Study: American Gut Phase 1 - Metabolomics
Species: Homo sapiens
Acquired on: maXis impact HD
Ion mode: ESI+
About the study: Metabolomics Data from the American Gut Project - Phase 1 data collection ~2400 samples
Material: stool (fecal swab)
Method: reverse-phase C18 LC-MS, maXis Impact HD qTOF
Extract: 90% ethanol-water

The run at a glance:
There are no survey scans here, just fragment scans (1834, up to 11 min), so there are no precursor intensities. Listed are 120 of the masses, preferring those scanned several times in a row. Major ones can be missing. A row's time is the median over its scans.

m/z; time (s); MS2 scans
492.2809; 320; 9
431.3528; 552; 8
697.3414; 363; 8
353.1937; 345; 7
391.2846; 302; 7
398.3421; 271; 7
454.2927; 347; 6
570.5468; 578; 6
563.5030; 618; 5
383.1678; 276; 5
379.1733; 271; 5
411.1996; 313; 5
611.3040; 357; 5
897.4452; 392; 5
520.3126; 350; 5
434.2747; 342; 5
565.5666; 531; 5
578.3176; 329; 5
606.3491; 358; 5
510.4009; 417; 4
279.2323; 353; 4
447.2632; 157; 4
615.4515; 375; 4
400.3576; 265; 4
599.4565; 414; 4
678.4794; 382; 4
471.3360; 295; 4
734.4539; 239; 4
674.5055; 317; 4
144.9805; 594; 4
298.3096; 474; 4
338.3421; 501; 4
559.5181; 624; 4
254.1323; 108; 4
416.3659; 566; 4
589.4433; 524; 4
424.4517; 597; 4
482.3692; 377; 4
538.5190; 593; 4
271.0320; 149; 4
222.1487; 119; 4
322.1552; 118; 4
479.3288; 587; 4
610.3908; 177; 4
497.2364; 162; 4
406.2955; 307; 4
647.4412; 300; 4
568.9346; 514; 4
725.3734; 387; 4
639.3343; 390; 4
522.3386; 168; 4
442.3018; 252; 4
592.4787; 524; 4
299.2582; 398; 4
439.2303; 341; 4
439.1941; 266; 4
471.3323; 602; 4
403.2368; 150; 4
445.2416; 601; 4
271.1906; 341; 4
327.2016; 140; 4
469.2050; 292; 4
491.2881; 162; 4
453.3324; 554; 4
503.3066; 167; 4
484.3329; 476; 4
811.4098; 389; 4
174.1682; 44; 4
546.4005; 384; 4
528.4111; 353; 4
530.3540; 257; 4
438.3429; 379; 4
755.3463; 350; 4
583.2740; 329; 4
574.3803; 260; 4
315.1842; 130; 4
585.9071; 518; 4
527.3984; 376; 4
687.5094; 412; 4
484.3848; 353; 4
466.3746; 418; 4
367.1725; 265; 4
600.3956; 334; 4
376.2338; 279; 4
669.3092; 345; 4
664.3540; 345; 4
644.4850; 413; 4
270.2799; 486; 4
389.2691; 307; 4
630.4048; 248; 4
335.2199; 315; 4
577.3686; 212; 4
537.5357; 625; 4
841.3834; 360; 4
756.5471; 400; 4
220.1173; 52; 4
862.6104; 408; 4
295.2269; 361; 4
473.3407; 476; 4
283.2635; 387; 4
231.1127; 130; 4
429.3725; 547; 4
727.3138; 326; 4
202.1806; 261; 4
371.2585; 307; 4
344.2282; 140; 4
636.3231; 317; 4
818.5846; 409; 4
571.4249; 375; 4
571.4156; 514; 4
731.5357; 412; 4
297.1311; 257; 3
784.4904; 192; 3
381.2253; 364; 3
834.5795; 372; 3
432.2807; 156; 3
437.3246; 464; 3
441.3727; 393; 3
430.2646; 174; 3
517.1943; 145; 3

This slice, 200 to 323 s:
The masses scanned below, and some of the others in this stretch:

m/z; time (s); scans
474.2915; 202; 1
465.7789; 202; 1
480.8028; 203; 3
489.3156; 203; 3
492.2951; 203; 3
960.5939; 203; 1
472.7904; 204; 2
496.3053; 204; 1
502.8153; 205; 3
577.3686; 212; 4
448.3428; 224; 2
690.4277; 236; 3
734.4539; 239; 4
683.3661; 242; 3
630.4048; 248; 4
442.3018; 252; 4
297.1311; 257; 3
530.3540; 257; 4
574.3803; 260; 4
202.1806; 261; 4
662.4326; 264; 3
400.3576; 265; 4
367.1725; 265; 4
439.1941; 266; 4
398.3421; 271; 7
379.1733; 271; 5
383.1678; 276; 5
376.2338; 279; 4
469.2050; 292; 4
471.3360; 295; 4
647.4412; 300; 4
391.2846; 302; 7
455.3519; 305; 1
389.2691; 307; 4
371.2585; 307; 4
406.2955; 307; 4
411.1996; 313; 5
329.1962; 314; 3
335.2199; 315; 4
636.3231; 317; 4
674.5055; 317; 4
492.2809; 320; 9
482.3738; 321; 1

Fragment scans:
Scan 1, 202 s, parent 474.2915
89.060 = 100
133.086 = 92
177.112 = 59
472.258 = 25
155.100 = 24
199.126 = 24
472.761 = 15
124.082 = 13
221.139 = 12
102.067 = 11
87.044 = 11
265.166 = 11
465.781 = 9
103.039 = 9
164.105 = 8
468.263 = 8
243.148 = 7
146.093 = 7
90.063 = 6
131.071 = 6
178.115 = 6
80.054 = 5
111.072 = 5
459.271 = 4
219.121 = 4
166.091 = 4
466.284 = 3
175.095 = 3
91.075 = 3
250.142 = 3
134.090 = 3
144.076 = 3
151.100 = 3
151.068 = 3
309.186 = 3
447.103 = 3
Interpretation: Best ion formula, uncertain: C20H44NO11+.
Peaks: 87.044 C4H7O2+; 89.060 C4H9O2+; 103.039 C4H7O3+; 131.071 C6H11O3+; 219.121 C10H19O5+; 221.139 C10H21O5+; 265.166 C12H25O6+

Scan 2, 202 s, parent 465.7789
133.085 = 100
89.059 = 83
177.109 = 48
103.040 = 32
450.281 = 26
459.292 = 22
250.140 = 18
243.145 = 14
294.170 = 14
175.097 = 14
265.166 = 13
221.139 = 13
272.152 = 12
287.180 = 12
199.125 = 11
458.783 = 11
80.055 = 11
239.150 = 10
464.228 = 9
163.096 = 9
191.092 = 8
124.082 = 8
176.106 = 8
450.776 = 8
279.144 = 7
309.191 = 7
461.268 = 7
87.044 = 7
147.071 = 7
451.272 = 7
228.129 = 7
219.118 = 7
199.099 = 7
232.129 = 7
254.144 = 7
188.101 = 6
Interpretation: Small ions: 89.059 C4H9O2+, 87.044 C4H7O2+. Possible markers: 89.059 (polyethylene glycol unit). No confident formula. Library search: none.

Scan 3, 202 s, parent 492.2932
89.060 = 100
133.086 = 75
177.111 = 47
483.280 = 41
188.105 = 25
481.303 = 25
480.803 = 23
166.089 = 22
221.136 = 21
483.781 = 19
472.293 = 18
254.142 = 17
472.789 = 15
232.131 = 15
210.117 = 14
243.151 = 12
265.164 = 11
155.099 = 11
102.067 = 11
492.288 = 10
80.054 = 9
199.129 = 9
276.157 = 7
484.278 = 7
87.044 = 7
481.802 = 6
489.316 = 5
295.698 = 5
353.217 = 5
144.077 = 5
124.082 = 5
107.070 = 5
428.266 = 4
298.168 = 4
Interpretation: Small ions: 89.060 C4H9O2+, 87.044 C4H7O2+. Possible markers: 89.060 (polyethylene glycol unit). No confident formula. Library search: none.

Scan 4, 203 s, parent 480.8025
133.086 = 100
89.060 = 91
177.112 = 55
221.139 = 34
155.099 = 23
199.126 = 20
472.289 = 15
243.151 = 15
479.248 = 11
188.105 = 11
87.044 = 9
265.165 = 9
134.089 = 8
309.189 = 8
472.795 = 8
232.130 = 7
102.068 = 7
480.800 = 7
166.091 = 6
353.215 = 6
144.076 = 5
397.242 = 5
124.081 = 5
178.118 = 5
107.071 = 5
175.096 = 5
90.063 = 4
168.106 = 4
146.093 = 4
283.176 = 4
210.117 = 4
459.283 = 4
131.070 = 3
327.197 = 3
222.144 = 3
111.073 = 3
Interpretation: Small ions: 144.076 C5H10N3O2+, 89.060 C4H9O2+, 87.044 C4H7O2+. Possible markers: 89.060 (polyethylene glycol unit). No confident formula. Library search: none.

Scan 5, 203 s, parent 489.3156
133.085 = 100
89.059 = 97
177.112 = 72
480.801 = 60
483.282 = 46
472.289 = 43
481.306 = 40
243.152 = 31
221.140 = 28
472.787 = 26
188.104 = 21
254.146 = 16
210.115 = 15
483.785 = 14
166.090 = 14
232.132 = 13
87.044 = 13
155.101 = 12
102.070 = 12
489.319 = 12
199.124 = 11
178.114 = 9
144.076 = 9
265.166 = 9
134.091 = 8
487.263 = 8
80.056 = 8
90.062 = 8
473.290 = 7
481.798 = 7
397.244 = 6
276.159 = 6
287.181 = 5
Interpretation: Losses from the precursor: NH3 to 472.289. Small ions: 144.076 C5H10N3O2+, 89.059 C4H9O2+, 87.044 C4H7O2+. Possible markers: 89.059 (polyethylene glycol unit). No confident formula. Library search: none.

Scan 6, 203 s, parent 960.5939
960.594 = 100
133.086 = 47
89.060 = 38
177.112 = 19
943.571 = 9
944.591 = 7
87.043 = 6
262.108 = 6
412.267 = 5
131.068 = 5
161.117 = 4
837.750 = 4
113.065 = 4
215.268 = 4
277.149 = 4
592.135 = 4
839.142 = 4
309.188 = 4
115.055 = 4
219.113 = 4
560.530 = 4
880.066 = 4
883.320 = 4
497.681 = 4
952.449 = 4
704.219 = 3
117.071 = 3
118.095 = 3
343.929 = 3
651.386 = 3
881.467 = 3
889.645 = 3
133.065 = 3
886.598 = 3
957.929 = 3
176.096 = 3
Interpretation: Likely OCCOCCOCCOCCOCCOCCOCCOCCOCCOCCOCCOCCOCCOCCOCCOCCOCCOCCOCCOCCOCCO (C42H86O22, [M+NH4]+). Class: Organooxygen compounds.
Peaks: 89.060 C4H9O2+ (piece *CCOCCO); 115.055 C9H7+; 133.065 C9H9O+; 161.117 C8H17O3+; 262.108 C14H16NO4+; 309.188 C14H29O7+ (piece *CCOCCOCCOCCOCCOCCOCCO); 412.267 C22H38NO6+; 943.571 C42H87O22+; 960.594 precursor
Candidates for C42H86O22 [M+NH4]+, with the chance of each: OCCOCCOCCOCCOCCOCCOCCOCCOCCOCCOCCOCCOCCOCCOCCOCCOCCOCCOCCOCCOCCO (72%); none of these (28%)

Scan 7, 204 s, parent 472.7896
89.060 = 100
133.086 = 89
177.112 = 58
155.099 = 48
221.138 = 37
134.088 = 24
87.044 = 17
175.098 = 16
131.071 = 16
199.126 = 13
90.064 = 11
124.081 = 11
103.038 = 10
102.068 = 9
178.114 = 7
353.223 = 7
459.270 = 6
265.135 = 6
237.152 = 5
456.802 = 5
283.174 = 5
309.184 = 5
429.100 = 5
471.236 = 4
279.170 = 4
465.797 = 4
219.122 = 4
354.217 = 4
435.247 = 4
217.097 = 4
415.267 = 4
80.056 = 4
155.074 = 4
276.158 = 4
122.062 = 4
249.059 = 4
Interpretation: Small ions: 131.071 C6H11O3+, 89.060 C4H9O2+, 87.044 C4H7O2+. Possible markers: 89.060 (polyethylene glycol unit). No confident formula. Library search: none.

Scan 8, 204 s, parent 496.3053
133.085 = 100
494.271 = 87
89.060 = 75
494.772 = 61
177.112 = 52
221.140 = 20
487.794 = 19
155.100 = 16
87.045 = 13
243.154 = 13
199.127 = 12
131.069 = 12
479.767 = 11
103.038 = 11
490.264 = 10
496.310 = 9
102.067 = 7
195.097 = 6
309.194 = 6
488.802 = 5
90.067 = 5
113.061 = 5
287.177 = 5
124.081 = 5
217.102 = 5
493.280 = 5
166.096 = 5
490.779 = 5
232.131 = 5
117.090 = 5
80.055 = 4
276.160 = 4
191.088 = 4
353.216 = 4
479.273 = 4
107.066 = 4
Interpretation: Small ions: 103.038 C4H7O3+, 89.060 C4H9O2+. Possible markers: 89.060 (polyethylene glycol unit). No confident formula. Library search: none.

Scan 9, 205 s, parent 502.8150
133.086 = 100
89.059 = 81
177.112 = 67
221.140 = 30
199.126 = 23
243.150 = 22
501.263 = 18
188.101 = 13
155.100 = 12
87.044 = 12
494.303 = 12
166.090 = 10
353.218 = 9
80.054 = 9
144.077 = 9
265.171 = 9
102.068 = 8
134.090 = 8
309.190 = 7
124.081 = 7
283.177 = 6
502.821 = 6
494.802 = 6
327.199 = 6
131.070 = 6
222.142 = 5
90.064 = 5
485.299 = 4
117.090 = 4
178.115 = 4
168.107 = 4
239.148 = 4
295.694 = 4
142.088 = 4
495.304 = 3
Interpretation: Small ions: 89.059 C4H9O2+, 87.044 C4H7O2+. Possible markers: 89.059 (polyethylene glycol unit). No confident formula. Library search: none.

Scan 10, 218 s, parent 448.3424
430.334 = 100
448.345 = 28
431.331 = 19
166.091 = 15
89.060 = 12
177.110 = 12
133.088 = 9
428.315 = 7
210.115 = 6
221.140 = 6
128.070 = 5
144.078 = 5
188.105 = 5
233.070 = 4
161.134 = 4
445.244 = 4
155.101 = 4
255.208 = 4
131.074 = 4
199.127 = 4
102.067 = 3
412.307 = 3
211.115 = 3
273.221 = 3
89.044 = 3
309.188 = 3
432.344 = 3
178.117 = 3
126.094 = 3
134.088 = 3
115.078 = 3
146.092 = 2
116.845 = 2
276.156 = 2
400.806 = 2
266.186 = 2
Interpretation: Best ion formula, uncertain: C27H46NO4+.

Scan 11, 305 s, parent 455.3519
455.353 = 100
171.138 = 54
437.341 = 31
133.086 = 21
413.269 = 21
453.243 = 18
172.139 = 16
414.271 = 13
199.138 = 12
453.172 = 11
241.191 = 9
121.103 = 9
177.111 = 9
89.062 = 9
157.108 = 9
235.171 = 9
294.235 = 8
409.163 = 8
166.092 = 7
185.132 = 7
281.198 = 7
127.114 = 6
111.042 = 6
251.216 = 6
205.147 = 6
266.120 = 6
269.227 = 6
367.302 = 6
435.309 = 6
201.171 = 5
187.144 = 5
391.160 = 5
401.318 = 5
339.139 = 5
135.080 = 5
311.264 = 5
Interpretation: Ion C30H47O3+, likely [M+H]+ of C30H46O3; structure open.

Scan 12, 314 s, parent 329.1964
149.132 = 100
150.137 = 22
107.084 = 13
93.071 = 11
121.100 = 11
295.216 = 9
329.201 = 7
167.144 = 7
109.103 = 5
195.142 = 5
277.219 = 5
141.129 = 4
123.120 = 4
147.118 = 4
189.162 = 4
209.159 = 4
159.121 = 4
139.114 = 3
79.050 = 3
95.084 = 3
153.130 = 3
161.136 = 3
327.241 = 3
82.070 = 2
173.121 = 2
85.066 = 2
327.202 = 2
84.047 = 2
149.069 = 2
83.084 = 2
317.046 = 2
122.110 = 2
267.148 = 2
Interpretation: The ion is C17H29O6+. A better scan would help confirm this.
Peaks: 149.132 C11H17+

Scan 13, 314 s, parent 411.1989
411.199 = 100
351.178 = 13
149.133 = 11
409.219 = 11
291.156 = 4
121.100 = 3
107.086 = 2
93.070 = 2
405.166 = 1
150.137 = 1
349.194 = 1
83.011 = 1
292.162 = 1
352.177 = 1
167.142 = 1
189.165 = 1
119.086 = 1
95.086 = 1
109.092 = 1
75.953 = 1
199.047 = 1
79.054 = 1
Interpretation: Ion C19H32NaO8+, likely [M+Na]+ of C19H32O8; structure open.

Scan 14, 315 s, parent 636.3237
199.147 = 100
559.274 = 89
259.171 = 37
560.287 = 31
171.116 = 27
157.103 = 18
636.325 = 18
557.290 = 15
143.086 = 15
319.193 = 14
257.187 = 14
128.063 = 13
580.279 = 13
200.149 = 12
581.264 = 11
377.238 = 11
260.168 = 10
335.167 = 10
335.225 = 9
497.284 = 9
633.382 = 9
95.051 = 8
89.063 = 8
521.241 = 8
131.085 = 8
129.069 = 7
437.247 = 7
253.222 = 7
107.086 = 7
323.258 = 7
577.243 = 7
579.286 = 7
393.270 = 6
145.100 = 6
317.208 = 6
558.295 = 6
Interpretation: Best ion formula, uncertain: C29H50NO14+. This ion alone may not settle the call.
Peaks: 107.086 C8H11+; 128.063 C10H8+•; 129.069 C10H9+; 131.085 C10H11+; 143.086 C11H11+; 145.100 C11H13+; 171.116 C13H15+; 199.147 C15H19+; 319.193 C22H25NO+•; 323.258 C20H35O3+; 559.274 C27H43O12+; 560.287 C23H46NO14+; 581.264 C25H43NO14+•; 636.325 precursor

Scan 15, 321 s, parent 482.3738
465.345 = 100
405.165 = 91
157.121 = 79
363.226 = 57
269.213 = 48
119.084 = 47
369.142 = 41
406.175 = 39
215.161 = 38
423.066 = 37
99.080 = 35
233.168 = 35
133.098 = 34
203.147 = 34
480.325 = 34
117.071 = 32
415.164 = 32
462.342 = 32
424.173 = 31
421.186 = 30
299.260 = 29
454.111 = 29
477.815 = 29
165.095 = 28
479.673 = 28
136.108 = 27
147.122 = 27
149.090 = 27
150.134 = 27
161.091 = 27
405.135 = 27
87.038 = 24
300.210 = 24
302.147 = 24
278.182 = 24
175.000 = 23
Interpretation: Losses from the precursor: NH3 to 465.345. Small ions: 161.091 C6H13N2O3+, 119.084 C9H11+. No confident formula. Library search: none.

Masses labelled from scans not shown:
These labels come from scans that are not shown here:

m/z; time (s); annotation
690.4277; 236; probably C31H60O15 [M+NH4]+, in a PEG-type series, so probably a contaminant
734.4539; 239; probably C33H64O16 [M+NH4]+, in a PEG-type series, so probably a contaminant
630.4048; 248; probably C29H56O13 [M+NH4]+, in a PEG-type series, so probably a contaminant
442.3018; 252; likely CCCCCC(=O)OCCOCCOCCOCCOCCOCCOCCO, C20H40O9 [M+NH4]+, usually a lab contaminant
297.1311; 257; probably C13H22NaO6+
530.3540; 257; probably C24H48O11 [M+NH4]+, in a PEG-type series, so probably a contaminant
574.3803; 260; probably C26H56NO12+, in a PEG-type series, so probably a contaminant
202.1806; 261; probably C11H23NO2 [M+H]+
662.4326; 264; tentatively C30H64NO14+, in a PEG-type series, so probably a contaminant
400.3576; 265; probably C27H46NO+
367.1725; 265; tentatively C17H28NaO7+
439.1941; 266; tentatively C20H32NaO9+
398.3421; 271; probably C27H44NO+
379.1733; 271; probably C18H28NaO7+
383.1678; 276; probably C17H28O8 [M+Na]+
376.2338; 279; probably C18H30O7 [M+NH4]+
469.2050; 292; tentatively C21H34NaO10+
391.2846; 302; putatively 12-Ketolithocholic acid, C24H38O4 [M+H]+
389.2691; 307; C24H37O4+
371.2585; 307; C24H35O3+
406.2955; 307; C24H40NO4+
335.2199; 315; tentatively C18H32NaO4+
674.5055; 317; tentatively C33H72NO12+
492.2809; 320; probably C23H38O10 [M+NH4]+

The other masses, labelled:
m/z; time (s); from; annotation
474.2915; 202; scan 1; tentatively C20H44NO11+, in a PEG-type series, so probably a contaminant
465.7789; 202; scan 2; unknown
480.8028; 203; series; probably a PEG-type polymer or detergent, one of a series with steps of C2H4O
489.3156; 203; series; probably a PEG-type polymer or detergent, one of a series with steps of C2H4O
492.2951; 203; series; probably a PEG-type polymer or detergent, one of a series with steps of C2H4O
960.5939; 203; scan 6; likely OCCOCCOCCOCCOCCOCCOCCOCCOCCOCCOCCOCCOCCOCCOCCOCCOCCOCCOCCOCCOCCO, C42H86O22 [M+NH4]+, usually a lab contaminant
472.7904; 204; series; probably a PEG-type polymer or detergent, one of a series with steps of C2H4O
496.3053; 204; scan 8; unknown
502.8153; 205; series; probably a PEG-type polymer or detergent, one of a series with steps of C2H4O
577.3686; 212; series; probably a PEG-type polymer or detergent, one of a series with steps of C2H4O
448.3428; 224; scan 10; tentatively C27H46NO4+
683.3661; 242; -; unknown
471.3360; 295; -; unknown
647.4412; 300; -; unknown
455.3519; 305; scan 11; probably C30H46O3 [M+H]+
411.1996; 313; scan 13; probably C19H32O8 [M+Na]+
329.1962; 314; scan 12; probably C17H29O6+
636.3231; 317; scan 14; tentatively C29H50NO14+
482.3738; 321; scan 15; unknown